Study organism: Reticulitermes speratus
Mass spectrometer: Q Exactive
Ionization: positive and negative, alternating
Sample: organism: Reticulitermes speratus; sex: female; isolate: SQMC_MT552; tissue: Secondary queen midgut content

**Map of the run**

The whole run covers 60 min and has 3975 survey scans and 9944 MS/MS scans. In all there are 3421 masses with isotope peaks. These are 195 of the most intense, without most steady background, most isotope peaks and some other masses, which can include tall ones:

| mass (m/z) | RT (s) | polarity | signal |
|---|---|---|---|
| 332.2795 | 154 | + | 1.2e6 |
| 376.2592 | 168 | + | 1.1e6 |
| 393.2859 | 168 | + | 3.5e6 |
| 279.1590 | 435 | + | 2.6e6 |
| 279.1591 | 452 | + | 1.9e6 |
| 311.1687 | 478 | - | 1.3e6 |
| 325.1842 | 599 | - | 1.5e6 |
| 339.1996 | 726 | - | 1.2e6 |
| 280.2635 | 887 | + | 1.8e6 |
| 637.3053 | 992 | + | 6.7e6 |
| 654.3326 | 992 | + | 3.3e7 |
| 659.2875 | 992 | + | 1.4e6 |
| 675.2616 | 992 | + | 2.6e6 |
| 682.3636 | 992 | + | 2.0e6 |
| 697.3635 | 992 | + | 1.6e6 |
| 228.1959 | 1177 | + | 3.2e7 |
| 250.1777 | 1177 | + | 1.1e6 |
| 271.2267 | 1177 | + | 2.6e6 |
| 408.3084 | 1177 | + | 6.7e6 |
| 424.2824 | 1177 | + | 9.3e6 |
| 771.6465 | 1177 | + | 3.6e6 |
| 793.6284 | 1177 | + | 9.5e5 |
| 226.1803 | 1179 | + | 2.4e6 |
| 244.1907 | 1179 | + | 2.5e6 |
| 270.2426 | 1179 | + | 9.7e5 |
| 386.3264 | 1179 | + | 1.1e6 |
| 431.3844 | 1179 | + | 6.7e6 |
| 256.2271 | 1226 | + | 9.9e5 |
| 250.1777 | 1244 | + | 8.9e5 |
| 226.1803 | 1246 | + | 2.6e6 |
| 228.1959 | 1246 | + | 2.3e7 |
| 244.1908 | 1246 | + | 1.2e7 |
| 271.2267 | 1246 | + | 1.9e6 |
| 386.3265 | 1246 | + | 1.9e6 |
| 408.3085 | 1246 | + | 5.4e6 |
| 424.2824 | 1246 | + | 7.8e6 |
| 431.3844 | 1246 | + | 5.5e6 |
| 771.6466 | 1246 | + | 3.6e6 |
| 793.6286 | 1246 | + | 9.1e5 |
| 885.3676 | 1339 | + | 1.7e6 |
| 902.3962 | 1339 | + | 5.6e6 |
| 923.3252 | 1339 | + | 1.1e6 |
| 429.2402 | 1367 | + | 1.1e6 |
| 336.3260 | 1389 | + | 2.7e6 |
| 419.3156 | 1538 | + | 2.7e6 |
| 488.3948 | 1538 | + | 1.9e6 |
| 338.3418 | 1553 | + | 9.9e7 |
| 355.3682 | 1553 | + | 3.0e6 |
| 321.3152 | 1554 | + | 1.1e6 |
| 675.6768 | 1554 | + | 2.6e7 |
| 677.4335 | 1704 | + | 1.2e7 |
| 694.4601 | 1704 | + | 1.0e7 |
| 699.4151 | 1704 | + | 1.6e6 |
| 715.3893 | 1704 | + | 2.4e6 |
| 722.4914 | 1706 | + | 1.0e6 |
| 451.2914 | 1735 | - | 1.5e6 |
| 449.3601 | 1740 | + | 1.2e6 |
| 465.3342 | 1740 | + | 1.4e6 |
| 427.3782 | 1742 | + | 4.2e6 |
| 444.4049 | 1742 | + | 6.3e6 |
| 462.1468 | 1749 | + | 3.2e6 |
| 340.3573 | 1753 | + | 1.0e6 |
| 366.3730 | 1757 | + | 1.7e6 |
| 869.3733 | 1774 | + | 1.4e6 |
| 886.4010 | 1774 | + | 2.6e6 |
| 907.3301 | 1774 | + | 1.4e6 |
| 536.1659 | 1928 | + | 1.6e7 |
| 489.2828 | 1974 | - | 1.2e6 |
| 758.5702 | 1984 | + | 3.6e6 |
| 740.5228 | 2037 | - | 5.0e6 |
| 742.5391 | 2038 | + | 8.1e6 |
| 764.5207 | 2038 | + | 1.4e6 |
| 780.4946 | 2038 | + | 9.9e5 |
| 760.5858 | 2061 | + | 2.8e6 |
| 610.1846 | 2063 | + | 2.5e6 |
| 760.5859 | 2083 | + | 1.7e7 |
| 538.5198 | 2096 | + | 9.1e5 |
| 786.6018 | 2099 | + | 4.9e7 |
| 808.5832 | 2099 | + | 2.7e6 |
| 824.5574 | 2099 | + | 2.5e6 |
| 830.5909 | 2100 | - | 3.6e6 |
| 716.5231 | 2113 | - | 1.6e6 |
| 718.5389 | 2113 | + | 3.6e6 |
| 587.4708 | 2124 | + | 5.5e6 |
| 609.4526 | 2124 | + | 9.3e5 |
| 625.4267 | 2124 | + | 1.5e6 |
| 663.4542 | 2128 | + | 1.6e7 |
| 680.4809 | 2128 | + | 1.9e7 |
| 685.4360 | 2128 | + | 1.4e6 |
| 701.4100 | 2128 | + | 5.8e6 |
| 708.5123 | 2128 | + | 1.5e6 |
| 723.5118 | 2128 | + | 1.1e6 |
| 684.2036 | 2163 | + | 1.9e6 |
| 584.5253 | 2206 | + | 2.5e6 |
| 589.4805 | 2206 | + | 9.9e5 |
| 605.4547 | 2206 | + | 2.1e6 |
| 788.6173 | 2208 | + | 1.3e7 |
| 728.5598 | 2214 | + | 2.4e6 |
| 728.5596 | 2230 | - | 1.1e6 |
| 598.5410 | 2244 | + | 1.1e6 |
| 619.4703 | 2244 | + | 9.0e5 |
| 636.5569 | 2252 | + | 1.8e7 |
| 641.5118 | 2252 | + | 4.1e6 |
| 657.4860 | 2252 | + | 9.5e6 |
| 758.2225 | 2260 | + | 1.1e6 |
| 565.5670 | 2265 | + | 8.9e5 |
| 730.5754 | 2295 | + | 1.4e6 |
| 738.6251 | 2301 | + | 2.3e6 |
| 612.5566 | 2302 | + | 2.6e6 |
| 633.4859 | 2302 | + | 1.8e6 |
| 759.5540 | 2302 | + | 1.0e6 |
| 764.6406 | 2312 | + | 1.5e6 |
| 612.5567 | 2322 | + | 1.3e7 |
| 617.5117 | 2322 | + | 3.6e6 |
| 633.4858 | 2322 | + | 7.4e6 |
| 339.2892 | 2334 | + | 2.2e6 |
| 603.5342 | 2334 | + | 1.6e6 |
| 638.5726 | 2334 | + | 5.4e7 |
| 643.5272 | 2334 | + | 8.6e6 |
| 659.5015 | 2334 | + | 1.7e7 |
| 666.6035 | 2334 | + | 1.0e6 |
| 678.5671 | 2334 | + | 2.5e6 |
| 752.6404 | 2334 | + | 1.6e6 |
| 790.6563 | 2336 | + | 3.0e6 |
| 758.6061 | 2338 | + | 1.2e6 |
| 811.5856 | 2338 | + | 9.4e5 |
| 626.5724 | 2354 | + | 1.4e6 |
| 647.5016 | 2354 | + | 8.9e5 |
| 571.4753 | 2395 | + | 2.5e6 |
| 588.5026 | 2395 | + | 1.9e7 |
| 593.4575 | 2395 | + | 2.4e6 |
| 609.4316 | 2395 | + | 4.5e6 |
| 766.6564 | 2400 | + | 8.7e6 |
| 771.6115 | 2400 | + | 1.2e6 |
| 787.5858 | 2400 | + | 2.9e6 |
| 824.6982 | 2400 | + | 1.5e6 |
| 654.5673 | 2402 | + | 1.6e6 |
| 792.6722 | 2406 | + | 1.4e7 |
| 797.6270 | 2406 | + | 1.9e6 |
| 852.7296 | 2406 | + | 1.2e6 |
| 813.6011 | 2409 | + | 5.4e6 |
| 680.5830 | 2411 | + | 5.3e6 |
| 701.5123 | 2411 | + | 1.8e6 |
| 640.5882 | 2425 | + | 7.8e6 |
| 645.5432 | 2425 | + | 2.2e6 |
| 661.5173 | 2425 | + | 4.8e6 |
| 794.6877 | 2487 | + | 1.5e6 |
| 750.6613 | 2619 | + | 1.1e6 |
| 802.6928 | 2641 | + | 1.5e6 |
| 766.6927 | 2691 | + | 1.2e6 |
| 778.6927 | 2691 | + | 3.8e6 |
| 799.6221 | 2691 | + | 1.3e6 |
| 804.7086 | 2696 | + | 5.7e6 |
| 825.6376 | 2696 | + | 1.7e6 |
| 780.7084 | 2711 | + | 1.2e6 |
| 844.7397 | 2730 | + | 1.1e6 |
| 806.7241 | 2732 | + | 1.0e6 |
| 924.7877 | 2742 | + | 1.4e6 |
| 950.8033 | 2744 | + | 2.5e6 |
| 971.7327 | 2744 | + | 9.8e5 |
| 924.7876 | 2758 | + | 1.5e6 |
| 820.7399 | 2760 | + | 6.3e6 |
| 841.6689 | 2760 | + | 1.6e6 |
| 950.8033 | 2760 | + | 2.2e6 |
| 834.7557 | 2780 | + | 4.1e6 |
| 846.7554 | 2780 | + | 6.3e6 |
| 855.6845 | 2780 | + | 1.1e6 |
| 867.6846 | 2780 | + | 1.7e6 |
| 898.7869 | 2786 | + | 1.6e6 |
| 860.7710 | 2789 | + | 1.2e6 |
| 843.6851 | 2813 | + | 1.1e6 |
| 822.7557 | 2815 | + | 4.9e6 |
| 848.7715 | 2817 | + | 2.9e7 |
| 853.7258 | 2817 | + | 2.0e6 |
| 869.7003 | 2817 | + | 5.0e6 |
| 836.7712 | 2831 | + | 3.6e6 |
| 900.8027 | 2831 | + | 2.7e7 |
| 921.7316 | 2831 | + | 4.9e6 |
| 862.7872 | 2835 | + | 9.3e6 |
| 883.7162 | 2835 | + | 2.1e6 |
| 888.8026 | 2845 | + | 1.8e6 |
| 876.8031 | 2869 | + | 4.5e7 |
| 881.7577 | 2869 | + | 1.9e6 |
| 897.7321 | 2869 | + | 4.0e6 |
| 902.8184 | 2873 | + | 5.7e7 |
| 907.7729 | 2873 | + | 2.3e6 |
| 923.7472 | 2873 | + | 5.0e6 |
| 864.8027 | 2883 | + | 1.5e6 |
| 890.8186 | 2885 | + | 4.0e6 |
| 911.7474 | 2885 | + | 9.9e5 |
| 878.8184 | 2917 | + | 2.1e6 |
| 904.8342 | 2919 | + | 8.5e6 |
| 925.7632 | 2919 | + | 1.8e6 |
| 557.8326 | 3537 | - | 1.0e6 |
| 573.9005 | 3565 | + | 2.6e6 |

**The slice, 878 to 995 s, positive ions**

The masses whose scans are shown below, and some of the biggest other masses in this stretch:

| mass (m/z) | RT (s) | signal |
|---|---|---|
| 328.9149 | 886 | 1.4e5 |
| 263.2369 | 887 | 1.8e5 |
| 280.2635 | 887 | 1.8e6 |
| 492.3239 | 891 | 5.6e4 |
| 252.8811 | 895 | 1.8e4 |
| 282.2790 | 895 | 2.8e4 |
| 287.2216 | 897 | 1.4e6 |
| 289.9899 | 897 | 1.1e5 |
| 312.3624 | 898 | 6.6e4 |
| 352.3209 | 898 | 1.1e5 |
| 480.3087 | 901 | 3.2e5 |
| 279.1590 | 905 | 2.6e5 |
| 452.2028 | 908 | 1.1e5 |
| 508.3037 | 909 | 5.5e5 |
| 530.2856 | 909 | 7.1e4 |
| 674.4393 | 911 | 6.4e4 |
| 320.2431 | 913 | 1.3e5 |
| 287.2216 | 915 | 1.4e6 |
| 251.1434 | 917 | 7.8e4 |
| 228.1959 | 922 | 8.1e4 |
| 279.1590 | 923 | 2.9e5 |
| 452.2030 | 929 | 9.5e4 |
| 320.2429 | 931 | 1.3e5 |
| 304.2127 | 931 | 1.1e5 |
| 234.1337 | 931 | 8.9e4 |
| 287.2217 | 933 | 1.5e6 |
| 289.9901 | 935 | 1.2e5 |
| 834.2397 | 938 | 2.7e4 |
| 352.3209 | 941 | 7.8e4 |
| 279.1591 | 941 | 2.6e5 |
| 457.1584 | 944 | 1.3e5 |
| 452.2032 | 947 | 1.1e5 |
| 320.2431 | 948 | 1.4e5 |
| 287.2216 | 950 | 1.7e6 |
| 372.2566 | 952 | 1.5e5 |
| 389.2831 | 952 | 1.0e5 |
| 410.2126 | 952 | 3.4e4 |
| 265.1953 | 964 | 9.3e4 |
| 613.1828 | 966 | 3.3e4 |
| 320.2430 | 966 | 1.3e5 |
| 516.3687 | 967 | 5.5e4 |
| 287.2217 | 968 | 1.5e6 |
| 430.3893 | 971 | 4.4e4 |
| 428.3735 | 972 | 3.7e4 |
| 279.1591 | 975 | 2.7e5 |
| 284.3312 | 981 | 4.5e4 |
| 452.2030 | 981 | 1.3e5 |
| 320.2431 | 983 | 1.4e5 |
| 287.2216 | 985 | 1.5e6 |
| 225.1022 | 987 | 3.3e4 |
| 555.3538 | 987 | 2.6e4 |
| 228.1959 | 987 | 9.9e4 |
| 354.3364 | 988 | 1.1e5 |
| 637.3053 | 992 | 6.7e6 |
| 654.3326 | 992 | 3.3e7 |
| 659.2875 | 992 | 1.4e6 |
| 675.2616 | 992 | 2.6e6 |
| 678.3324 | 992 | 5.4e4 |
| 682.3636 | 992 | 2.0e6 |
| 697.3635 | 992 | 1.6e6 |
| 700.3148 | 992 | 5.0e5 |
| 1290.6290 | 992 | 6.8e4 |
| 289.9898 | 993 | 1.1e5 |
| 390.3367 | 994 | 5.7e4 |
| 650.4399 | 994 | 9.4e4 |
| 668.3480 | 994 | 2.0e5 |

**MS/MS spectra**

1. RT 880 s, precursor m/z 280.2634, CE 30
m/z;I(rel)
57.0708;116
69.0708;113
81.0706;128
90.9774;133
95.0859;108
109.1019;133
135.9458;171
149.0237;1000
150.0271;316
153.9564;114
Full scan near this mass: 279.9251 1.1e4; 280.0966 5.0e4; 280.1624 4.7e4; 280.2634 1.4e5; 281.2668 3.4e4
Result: The ion is C18H34NO+. A better scan would help confirm this. Some main peaks are unassigned, so the spectrum may be mixed.

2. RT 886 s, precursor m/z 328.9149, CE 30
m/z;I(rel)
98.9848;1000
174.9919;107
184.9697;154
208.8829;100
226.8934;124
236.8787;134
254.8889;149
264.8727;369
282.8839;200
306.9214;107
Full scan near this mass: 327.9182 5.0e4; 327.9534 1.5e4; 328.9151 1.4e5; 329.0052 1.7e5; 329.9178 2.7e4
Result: Reads as inorganic or metal-containing ion. The spectrum may be mixed.

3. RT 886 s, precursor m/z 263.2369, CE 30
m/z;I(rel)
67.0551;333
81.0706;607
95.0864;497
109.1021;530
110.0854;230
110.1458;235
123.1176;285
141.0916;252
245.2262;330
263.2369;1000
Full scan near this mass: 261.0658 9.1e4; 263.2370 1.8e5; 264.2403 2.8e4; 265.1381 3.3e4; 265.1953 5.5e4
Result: The ion is C18H31O+.
Fragment ions:
  67.0551 C5H7+
  81.0706 C6H9+
  95.0864 C7H11+
  109.1021 C8H13+
  123.1176 C9H15+
  245.2262 C18H29+
  263.2369 C18H31O+ (precursor)

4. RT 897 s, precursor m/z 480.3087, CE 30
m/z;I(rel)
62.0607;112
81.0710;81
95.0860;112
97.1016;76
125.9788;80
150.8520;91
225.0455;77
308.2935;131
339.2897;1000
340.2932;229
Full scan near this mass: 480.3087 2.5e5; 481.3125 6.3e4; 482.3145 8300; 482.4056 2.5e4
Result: Lipid: LPE 18:1 (C23H46NO7P, [M+H]+). The chain is known only by its carbons and double bonds.
Fragment ions:
  62.0607 C2H8NO+
  81.0710 C6H9+
  95.0860 C7H11+
  97.1016 C7H13+
  339.2897 C21H39O3+

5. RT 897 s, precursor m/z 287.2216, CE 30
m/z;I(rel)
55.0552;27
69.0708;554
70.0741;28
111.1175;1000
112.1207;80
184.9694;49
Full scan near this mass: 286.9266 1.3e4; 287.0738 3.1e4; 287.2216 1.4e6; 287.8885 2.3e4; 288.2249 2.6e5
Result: Neutral formula C16H30O4 ([M+H]+); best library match 2,2,4-Trimethyl-1,3-pentadienol diisobutyrate, SMILES CC(C)C(=O)OCC(C)(C)C(OC(=O)C(C)C)C(C)C.
Fragment ions:
  55.0552 C4H7+
  69.0708 C5H9+
  111.1175 C8H15+

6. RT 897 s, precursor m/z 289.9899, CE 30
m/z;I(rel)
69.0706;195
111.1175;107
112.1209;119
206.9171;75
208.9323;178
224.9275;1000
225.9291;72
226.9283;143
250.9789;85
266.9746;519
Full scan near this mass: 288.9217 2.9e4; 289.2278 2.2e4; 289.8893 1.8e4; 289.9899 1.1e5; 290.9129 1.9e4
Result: Reads as inorganic or metal-containing ion.

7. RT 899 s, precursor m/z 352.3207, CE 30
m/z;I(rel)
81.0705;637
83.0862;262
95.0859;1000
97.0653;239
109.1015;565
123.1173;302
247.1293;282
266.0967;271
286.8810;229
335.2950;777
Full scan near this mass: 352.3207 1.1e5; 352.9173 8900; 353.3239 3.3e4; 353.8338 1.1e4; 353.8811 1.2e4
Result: The ion is C22H42NO2+.
Fragment ions:
  81.0705 C6H9+
  83.0862 C6H11+
  95.0859 C7H11+
  97.0653 C6H9O+
  109.1015 C8H13+
  123.1173 C9H15+
  335.2950 C22H39O2+

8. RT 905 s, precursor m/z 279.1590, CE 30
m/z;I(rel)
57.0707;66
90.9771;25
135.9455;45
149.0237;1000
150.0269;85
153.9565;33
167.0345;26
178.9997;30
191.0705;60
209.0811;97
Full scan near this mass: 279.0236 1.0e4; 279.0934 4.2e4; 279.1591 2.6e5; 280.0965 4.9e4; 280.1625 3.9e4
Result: Ion C16H23O4+, likely [M+H]+ of C16H22O4; structure open.
Structure candidates for C16H22O4 [M+H]+, most likely first:
  2-O-pentan-2-yl 1-O-propyl benzene-1,2-dicarboxylate, CCCOC(=O)c1ccccc1C(=O)OC(C)CCC: 5%
  Dibutyl phthalate, CCCCOC(=O)c1ccccc1C(=O)OCCCC: 4%
  Diisobutyl phthalate, CC(C)COC(=O)c1ccccc1C(=O)OCC(C)C: 3%
  not listed: 88%
Fragment ions:
  57.0707 C4H9+
  149.0237 C8H5O3+
  191.0705 C11H11O3+
  209.0811 C11H13O4+

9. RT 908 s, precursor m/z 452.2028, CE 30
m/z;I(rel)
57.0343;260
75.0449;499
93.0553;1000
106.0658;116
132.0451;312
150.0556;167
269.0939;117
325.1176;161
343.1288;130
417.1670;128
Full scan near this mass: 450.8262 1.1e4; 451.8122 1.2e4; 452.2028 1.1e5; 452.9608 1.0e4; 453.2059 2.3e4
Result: Ion C21H30N3O8+, likely [M+NH4]+ of C21H26N2O8; structure open.
Structure candidates for C21H26N2O8 [M+NH4]+, most likely first:
  O=C(Nc1ccc(Cc2ccc(NC(=O)OCC(O)CO)cc2)cc1)OCC(O)CO (in silico): 21%
  O=C(Nc1ccc(Cc2ccc(NC(=O)OC(CO)CO)cc2)cc1)OC(CO)CO: 6%
  not listed: 73%
Fragment ions:
  57.0343 C3H5O+
  75.0449 C3H7O2+
  93.0553 C3H9O3+
  106.0658 C7H8N+
  132.0451 C8H6NO+
  150.0556 C8H8NO2+
  417.1670 C21H25N2O7+

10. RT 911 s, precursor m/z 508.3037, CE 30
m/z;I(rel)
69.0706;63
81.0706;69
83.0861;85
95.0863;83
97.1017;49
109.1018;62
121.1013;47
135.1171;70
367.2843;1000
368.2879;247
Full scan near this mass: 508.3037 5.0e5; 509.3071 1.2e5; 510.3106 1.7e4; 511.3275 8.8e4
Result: The ion is C24H47NO8P+.
Fragment ions:
  69.0706 C5H9+
  81.0706 C6H9+
  83.0861 C6H11+
  95.0863 C7H11+
  97.1017 C7H13+
  109.1018 C8H13+
  121.1013 C9H13+
  135.1171 C10H15+
  367.2843 C22H39O4+

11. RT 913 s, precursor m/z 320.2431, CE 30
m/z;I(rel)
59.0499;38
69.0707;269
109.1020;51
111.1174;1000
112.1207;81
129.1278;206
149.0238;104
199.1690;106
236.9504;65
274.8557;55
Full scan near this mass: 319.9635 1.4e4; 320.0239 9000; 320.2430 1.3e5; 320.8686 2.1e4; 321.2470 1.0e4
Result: Ion C16H34NO5+, likely [M+NH4]+ of C16H30O5; structure open.
Fragment ions:
  69.0707 C5H9+
  109.1020 C8H13+
  111.1174 C8H15+
  129.1278 C8H17O+
  199.1690 C12H23O2+

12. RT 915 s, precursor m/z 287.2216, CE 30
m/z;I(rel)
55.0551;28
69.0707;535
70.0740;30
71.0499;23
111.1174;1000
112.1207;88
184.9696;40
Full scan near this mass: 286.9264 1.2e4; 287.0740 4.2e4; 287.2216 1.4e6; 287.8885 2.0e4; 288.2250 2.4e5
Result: Neutral formula C16H30O4 ([M+H]+); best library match 2,2,4-Trimethyl-1,3-pentadienol diisobutyrate, SMILES CC(C)C(=O)OCC(C)(C)C(OC(=O)C(C)C)C(C)C.
Fragment ions:
  55.0551 C4H7+
  69.0707 C5H9+
  71.0499 C4H7O+ from *C(=O)C(C)C
  111.1174 C8H15+

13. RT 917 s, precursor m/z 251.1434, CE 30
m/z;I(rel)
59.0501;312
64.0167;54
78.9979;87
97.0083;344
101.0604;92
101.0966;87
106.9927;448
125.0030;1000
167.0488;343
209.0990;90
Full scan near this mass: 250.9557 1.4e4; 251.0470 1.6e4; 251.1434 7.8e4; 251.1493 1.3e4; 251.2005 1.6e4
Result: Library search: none. No formula scored well. The spectrum may be mixed.

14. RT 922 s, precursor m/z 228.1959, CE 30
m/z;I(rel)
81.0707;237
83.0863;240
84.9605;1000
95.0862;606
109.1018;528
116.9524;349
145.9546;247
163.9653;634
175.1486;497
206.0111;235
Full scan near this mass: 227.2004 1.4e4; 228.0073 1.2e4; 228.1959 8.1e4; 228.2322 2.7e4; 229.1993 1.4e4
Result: The ion is C13H26NO2+. Some main peaks are unassigned, so the spectrum may be mixed.

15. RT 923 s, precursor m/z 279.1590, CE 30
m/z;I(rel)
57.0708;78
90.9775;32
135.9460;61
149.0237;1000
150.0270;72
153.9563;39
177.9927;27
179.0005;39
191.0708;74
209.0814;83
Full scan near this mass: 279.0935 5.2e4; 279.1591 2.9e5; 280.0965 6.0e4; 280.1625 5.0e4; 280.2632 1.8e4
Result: Ion C16H23O4+, likely [M+H]+ of C16H22O4; structure open. Likely class: Benzene and substituted derivatives. A better scan would help confirm this.
Fragment ions:
  57.0708 C4H9+
  149.0237 C8H5O3+
  191.0708 C11H11O3+
  209.0814 C11H13O4+

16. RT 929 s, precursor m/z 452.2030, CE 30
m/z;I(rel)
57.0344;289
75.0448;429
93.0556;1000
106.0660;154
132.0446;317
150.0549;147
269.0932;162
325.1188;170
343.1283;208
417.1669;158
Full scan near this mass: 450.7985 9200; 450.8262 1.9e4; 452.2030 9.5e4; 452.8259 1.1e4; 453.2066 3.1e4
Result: Ion C21H30N3O8+, likely [M+NH4]+ of C21H26N2O8; structure open.
Structure candidates for C21H26N2O8 [M+NH4]+, most likely first:
  O=C(Nc1ccc(Cc2ccc(NC(=O)OCC(O)CO)cc2)cc1)OCC(O)CO (in silico): 21%
  O=C(Nc1ccc(Cc2ccc(NC(=O)OC(CO)CO)cc2)cc1)OC(CO)CO: 6%
  not listed: 73%
Fragment ions:
  57.0344 C3H5O+
  75.0448 C3H7O2+
  93.0556 C3H9O3+
  106.0660 C7H8N+
  132.0446 C8H6NO+
  150.0549 C8H8NO2+
  325.1188 C18H17N2O4+
  417.1669 C21H25N2O7+

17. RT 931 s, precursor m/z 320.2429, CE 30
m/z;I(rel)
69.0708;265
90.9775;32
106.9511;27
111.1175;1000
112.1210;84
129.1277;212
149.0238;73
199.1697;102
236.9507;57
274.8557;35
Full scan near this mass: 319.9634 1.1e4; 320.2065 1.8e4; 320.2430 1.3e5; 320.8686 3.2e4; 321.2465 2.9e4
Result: Ion C16H34NO5+, likely [M+NH4]+ of C16H30O5; structure open.
Fragment ions:
  69.0708 C5H9+
  111.1175 C8H15+
  129.1277 C8H17O+
  199.1697 C12H23O2+

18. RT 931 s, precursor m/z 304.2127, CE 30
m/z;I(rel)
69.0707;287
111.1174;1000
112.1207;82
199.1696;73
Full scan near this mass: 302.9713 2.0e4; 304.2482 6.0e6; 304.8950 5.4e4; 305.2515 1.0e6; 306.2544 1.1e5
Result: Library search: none. Tentative formulas, best first: C15H30NO5+, score 0.35. The spectrum may be mixed.

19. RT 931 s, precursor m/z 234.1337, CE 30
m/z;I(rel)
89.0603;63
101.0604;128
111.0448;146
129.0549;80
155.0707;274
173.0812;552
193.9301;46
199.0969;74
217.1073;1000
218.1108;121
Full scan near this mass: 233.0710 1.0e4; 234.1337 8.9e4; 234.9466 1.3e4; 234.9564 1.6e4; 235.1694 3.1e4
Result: The ion is C10H20NO5+.
Fragment ions:
  89.0603 C4H9O2+
  101.0604 C5H9O2+
  111.0448 C6H7O2+
  129.0549 C6H9O3+
  155.0707 C8H11O3+
  173.0812 C8H13O4+
  199.0969 C10H15O4+
  217.1073 C10H17O5+

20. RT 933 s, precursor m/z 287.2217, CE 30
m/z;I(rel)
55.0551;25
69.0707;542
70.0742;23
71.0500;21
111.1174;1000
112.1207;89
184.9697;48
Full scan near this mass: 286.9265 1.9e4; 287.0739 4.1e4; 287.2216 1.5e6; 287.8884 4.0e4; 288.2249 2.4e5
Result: Neutral formula C16H30O4 ([M+H]+); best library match 2,2,4-Trimethyl-1,3-pentadienol diisobutyrate, SMILES CC(C)C(=O)OCC(C)(C)C(OC(=O)C(C)C)C(C)C.
Fragment ions:
  55.0551 C4H7+
  69.0707 C5H9+
  71.0500 C4H7O+ from *C(=O)C(C)C
  111.1174 C8H15+

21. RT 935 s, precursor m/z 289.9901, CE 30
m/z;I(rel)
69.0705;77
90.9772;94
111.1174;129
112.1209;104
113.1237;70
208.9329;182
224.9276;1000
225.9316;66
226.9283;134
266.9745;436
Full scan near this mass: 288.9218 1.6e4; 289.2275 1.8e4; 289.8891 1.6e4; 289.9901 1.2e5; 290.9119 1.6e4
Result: Reads as inorganic or metal-containing ion.

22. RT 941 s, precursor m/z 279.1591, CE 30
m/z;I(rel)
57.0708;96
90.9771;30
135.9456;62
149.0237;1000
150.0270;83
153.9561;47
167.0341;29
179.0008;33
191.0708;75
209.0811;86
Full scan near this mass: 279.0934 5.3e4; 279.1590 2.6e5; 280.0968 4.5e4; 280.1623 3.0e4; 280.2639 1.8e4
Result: Ion C16H23O4+, likely [M+H]+ of C16H22O4; structure open.
Structure candidates for C16H22O4 [M+H]+, most likely first:
  2-O-pentan-2-yl 1-O-propyl benzene-1,2-dicarboxylate, CCCOC(=O)c1ccccc1C(=O)OC(C)CCC: 5%
  Dibutyl phthalate, CCCCOC(=O)c1ccccc1C(=O)OCCCC: 4%
  Diisobutyl phthalate, CC(C)COC(=O)c1ccccc1C(=O)OCC(C)C: 3%
  not listed: 88%
Fragment ions:
  57.0708 C4H9+
  149.0237 C8H5O3+
  191.0708 C11H11O3+
  209.0811 C11H13O4+

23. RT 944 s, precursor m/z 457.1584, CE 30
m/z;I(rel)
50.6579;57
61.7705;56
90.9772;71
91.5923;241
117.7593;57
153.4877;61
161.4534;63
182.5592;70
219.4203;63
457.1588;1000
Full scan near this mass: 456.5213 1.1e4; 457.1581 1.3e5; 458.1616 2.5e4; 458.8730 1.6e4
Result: The ion is C21H26N2NaO8+. This ion alone may not settle the call.

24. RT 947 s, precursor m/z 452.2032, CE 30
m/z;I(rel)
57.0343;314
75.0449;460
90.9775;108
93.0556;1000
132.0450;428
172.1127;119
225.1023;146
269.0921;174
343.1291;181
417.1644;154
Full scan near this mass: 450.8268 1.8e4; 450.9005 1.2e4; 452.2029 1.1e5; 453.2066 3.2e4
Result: Ion C21H30N3O8+, likely [M+NH4]+ of C21H26N2O8; structure open.
Structure candidates for C21H26N2O8 [M+NH4]+, most likely first:
  O=C(Nc1ccc(Cc2ccc(NC(=O)OCC(O)CO)cc2)cc1)OCC(O)CO (in silico): 21%
  O=C(Nc1ccc(Cc2ccc(NC(=O)OC(CO)CO)cc2)cc1)OC(CO)CO: 6%
  not listed: 73%
Fragment ions:
  57.0343 C3H5O+
  75.0449 C3H7O2+
  93.0556 C3H9O3+
  132.0450 C8H6NO+
  172.1127 C12H14N+
  225.1023 C14H13N2O+
  343.1291 C18H19N2O5+

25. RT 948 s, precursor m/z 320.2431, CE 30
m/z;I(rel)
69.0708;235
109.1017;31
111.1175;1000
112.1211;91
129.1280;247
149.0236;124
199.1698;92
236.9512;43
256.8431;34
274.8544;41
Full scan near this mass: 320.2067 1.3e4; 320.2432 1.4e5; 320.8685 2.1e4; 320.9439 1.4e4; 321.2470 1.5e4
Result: Ion C16H34NO5+, likely [M+NH4]+ of C16H30O5; structure open.
Fragment ions:
  69.0708 C5H9+
  111.1175 C8H15+
  129.1280 C8H17O+
  199.1698 C12H23O2+

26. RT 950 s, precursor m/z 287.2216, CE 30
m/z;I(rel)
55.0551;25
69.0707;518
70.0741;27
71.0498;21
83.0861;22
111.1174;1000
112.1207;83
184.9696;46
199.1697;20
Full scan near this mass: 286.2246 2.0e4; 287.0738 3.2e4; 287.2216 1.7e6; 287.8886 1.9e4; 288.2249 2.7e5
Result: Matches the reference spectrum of 2,2,4-Trimethyl-1,3-pentadienol diisobutyrate. Formula C16H30O4, ion [M+H]+, structure CC(C)C(=O)OCC(C)(C)C(OC(=O)C(C)C)C(C)C.
Fragment ions:
  55.0551 C4H7+
  69.0707 C5H9+
  71.0498 C4H7O+ from *C(=O)C(C)C
  111.1174 C8H15+

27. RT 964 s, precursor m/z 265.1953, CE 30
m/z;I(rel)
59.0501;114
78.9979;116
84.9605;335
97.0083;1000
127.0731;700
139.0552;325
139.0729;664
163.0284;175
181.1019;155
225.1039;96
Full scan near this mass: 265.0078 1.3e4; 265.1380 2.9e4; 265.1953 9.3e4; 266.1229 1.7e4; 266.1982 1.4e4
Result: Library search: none. No formula scored well.

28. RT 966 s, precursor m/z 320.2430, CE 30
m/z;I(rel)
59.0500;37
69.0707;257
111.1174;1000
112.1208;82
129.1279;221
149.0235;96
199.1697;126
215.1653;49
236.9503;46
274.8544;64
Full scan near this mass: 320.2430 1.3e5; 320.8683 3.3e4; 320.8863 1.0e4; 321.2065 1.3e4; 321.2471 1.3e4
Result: Ion C16H34NO5+, likely [M+NH4]+ of C16H30O5; structure open.
Fragment ions:
  69.0707 C5H9+
  111.1174 C8H15+
  129.1279 C8H17O+
  199.1697 C12H23O2+
  215.1653 C12H23O3+

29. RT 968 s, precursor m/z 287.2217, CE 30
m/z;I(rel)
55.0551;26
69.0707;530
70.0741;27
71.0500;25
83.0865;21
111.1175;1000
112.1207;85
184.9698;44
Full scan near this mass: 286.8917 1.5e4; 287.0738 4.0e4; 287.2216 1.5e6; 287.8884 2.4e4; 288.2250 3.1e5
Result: C16H30O4, seen as [M+H]+. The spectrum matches 2,2,4-Trimethyl-1,3-pentadienol diisobutyrate, CC(C)C(=O)OCC(C)(C)C(OC(=O)C(C)C)C(C)C (MSI level 2).
Fragment ions:
  55.0551 C4H7+
  69.0707 C5H9+
  71.0500 C4H7O+ from *C(=O)C(C)C
  111.1175 C8H15+

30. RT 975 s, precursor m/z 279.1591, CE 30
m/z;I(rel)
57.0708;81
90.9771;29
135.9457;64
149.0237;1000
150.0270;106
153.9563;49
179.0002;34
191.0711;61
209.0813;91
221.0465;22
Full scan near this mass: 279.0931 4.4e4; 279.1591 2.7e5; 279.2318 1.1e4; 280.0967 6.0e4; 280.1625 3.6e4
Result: Ion C16H23O4+, likely [M+H]+ of C16H22O4; structure open.
Structure candidates for C16H22O4 [M+H]+, most likely first:
  2-O-pentan-2-yl 1-O-propyl benzene-1,2-dicarboxylate, CCCOC(=O)c1ccccc1C(=O)OC(C)CCC: 5%
  Dibutyl phthalate, CCCCOC(=O)c1ccccc1C(=O)OCCCC: 4%
  Diisobutyl phthalate, CC(C)COC(=O)c1ccccc1C(=O)OCC(C)C: 3%
  not listed: 88%
Fragment ions:
  57.0708 C4H9+
  149.0237 C8H5O3+
  191.0711 C11H11O3+
  209.0813 C11H13O4+

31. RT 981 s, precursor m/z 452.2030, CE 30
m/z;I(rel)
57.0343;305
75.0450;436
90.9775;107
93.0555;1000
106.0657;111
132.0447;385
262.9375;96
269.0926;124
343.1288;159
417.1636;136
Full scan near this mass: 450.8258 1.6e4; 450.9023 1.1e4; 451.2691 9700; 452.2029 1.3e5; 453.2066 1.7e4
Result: Ion C21H30N3O8+, likely [M+NH4]+ of C21H26N2O8; structure open.
Structure candidates for C21H26N2O8 [M+NH4]+, most likely first:
  O=C(Nc1ccc(Cc2ccc(NC(=O)OCC(O)CO)cc2)cc1)OCC(O)CO (in silico): 21%
  O=C(Nc1ccc(Cc2ccc(NC(=O)OC(CO)CO)cc2)cc1)OC(CO)CO: 6%
  not listed: 73%
Fragment ions:
  57.0343 C3H5O+
  75.0450 C3H7O2+
  93.0555 C3H9O3+
  106.0657 C7H8N+
  132.0447 C8H6NO+

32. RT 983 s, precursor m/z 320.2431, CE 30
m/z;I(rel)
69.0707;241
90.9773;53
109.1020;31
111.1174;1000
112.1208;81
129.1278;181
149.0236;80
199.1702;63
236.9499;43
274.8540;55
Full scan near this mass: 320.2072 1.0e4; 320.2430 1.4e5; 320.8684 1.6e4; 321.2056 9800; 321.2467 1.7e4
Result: Ion C16H34NO5+, likely [M+NH4]+ of C16H30O5; structure open.
Fragment ions:
  69.0707 C5H9+
  111.1174 C8H15+
  129.1278 C8H17O+
  199.1702 C12H23O2+

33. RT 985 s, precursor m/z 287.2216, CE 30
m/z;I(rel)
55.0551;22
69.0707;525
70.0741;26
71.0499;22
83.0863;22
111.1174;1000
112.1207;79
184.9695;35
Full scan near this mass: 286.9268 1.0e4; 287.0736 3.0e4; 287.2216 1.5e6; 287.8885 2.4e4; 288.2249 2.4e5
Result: [M+H]+, C16H30O4, C(C)(C)C(OC(=O)C(C)C)C(C)(C)COC(=O)C(C)C, 2,2,4-Trimethyl-1,3-pentadienol diisobutyrate [level 2].
Fragment ions:
  55.0551 C4H7+
  69.0707 C5H9+
  71.0499 C4H7O+ from *C(=O)C(C)C
  111.1174 C8H15+

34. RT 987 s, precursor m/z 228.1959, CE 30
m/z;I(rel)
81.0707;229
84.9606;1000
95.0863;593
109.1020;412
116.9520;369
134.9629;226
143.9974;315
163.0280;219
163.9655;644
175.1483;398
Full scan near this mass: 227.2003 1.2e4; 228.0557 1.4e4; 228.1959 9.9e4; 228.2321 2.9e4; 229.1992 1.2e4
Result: Best ion formula, uncertain: C13H26NO2+. This spectrum alone may not be enough to confirm it. Some main peaks are unassigned, so the spectrum may be mixed.

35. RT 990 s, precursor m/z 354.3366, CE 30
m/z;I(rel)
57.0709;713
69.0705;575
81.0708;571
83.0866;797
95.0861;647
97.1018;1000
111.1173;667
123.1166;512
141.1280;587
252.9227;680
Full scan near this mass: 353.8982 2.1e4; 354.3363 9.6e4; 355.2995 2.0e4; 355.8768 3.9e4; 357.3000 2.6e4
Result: The ion is C22H44NO2+.
Fragment ions:
  57.0709 C4H9+
  69.0705 C5H9+
  81.0708 C6H9+
  83.0866 C6H11+
  95.0861 C7H11+
  97.1018 C7H13+
  111.1173 C8H15+
  123.1166 C9H15+
  141.1280 C9H17O+

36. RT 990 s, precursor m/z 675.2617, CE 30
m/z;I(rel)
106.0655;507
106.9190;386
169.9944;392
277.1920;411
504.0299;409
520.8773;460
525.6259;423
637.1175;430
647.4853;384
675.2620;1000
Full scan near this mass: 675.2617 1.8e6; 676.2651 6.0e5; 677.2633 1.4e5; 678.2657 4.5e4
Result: Best ion formula, uncertain: C33H50KO8P2+. This ion alone may not settle the call. Some main peaks are unassigned, so the spectrum may be mixed.

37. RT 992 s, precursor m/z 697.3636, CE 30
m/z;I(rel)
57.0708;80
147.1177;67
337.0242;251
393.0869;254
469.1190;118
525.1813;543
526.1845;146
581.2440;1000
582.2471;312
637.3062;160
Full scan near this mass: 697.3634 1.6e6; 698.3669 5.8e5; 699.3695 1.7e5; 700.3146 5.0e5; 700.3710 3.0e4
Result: Formula C35H46F2N8O5 ([M+H]+), rings plus double bonds: 16. No structure assigned.
Fragment ions:
  57.0708 C4H9+
  469.1190 C20H15F2N8O4+
  525.1813 C24H23F2N8O4+
  581.2440 C28H31F2N8O4+
  637.3062 C32H39F2N8O4+

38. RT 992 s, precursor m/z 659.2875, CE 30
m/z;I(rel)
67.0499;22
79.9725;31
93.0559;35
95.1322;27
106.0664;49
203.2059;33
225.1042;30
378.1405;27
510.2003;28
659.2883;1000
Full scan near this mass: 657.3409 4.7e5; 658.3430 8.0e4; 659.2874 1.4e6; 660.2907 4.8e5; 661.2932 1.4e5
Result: Elutes with scan 36, and the two masses fit one molecule, C33H50O8P2, as [M+K]+ there and [M+Na]+ here. So this ion is probably C33H50NaO8P2+.

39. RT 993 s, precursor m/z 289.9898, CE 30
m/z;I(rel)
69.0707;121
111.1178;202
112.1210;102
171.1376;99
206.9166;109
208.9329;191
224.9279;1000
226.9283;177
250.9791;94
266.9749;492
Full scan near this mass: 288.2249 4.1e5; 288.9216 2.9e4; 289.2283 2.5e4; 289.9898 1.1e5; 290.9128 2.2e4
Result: Reads as inorganic or metal-containing ion.

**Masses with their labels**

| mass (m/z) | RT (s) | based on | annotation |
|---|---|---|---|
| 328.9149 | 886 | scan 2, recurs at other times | probably an inorganic or metal-containing ion (perhaps background, or a peak's tail) |
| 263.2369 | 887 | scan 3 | C18H31O+ |
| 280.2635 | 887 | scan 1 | probably C18H34NO+ (the spectrum may be mixed) |
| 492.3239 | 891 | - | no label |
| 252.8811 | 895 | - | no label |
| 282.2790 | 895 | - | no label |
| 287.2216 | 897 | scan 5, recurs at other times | putatively 2,2,4-Trimethyl-1,3-pentadienol diisobutyrate, C16H30O4 [M+H]+, usually a lab contaminant (perhaps background, or a peak's tail) |
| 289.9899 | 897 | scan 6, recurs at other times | probably an inorganic or metal-containing ion (perhaps background, or a peak's tail) |
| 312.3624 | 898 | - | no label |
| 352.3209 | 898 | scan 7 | C22H42NO2+ |
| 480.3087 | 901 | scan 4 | LPE 18:1, C23H46NO7P [M+H]+ |
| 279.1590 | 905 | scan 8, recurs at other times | probably C16H22O4 [M+H]+ (perhaps background, or a peak's tail) |
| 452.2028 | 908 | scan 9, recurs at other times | probably C21H26N2O8 [M+NH4]+ (perhaps background, or a peak's tail) |
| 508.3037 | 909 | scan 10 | C24H47NO8P+ |
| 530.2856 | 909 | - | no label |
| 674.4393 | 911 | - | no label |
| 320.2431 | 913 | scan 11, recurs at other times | probably C16H30O5 [M+NH4]+ (perhaps background, or a peak's tail) |
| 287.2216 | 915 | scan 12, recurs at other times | putatively 2,2,4-Trimethyl-1,3-pentadienol diisobutyrate, C16H30O4 [M+H]+, usually a lab contaminant (perhaps background, or a peak's tail) |
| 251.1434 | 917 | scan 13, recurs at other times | no label (perhaps background, or a peak's tail) |
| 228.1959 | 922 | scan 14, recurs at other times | probably C13H26NO2+ (the spectrum may be mixed) (perhaps background, or a peak's tail) |
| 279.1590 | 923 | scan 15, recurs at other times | probably C16H22O4 [M+H]+ (perhaps background, or a peak's tail) |
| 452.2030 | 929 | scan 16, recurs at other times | probably C21H26N2O8 [M+NH4]+ (perhaps background, or a peak's tail) |
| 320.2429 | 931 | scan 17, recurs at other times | probably C16H30O5 [M+NH4]+ (perhaps background, or a peak's tail) |
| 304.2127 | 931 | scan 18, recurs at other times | no label (perhaps background, or a peak's tail) |
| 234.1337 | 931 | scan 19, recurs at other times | C10H20NO5+ (perhaps background, or a peak's tail) |
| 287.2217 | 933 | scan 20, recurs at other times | putatively 2,2,4-Trimethyl-1,3-pentadienol diisobutyrate, C16H30O4 [M+H]+, usually a lab contaminant (perhaps background, or a peak's tail) |
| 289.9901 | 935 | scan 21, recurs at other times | probably an inorganic or metal-containing ion (perhaps background, or a peak's tail) |
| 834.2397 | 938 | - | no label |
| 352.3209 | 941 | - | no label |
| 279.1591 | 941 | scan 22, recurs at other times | probably C16H22O4 [M+H]+ (perhaps background, or a peak's tail) |
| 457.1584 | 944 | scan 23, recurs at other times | probably C21H26N2NaO8+ (perhaps background, or a peak's tail) |
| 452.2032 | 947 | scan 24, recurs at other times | probably C21H26N2O8 [M+NH4]+ (perhaps background, or a peak's tail) |
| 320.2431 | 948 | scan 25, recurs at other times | probably C16H30O5 [M+NH4]+ (perhaps background, or a peak's tail) |
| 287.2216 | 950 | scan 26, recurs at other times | putatively 2,2,4-Trimethyl-1,3-pentadienol diisobutyrate, C16H30O4 [M+H]+, usually a lab contaminant (perhaps background, or a peak's tail) |
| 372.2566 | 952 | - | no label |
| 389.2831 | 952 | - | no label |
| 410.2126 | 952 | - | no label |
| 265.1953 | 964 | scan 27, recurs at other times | no label (perhaps background, or a peak's tail) |
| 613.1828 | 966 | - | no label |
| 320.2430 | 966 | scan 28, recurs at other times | probably C16H30O5 [M+NH4]+ (perhaps background, or a peak's tail) |
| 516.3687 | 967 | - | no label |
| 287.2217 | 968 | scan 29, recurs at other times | putatively 2,2,4-Trimethyl-1,3-pentadienol diisobutyrate, C16H30O4 [M+H]+, usually a lab contaminant (perhaps background, or a peak's tail) |
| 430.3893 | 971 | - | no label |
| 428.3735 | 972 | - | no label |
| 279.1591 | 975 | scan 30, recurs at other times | probably C16H22O4 [M+H]+ (perhaps background, or a peak's tail) |
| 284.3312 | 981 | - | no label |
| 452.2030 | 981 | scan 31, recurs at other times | probably C21H26N2O8 [M+NH4]+ (perhaps background, or a peak's tail) |
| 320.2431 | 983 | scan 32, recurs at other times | probably C16H30O5 [M+NH4]+ (perhaps background, or a peak's tail) |
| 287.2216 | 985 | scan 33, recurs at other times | putatively 2,2,4-Trimethyl-1,3-pentadienol diisobutyrate, C16H30O4 [M+H]+, usually a lab contaminant (perhaps background, or a peak's tail) |
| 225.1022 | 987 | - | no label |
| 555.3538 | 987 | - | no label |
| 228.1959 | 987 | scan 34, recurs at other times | tentatively C13H26NO2+ (the spectrum may be mixed) (perhaps background, or a peak's tail) |
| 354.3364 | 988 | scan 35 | C22H44NO2+ |
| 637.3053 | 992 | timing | probably [M+H]+ of the molecule that gives 675.2616 (tentatively C33H50O8P2) |
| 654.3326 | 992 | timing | probably [M+NH4]+ of the molecule that gives 675.2616 (tentatively C33H50O8P2) |
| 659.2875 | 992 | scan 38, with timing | probably [M+Na]+ of the molecule that gives 675.2616 (tentatively C33H50O8P2) |
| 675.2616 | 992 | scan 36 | tentatively C33H50KO8P2+ (the spectrum may be mixed), which with 637.3053, 659.2875, 654.3326 and 1290.6290 fits [M+K]+ of C33H50O8P2 |
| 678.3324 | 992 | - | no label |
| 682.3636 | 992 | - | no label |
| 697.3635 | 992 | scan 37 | probably C35H46F2N8O5 [M+H]+ |
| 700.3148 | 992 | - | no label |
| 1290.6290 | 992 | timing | probably [2M+NH4]+ of the molecule that gives 675.2616 (tentatively C33H50O8P2) |
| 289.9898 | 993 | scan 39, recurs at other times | probably an inorganic or metal-containing ion (perhaps background, or a peak's tail) |
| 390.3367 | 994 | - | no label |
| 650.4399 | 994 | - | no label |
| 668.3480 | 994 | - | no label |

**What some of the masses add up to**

- At 992 s, 5 masses probably come from one molecule, C33H50O8P2: 675.2616 [M+K]+, 637.3053 [M+H]+, 659.2875 [M+Na]+, 654.3326 [M+NH4]+ and 1290.6290 [2M+NH4]+.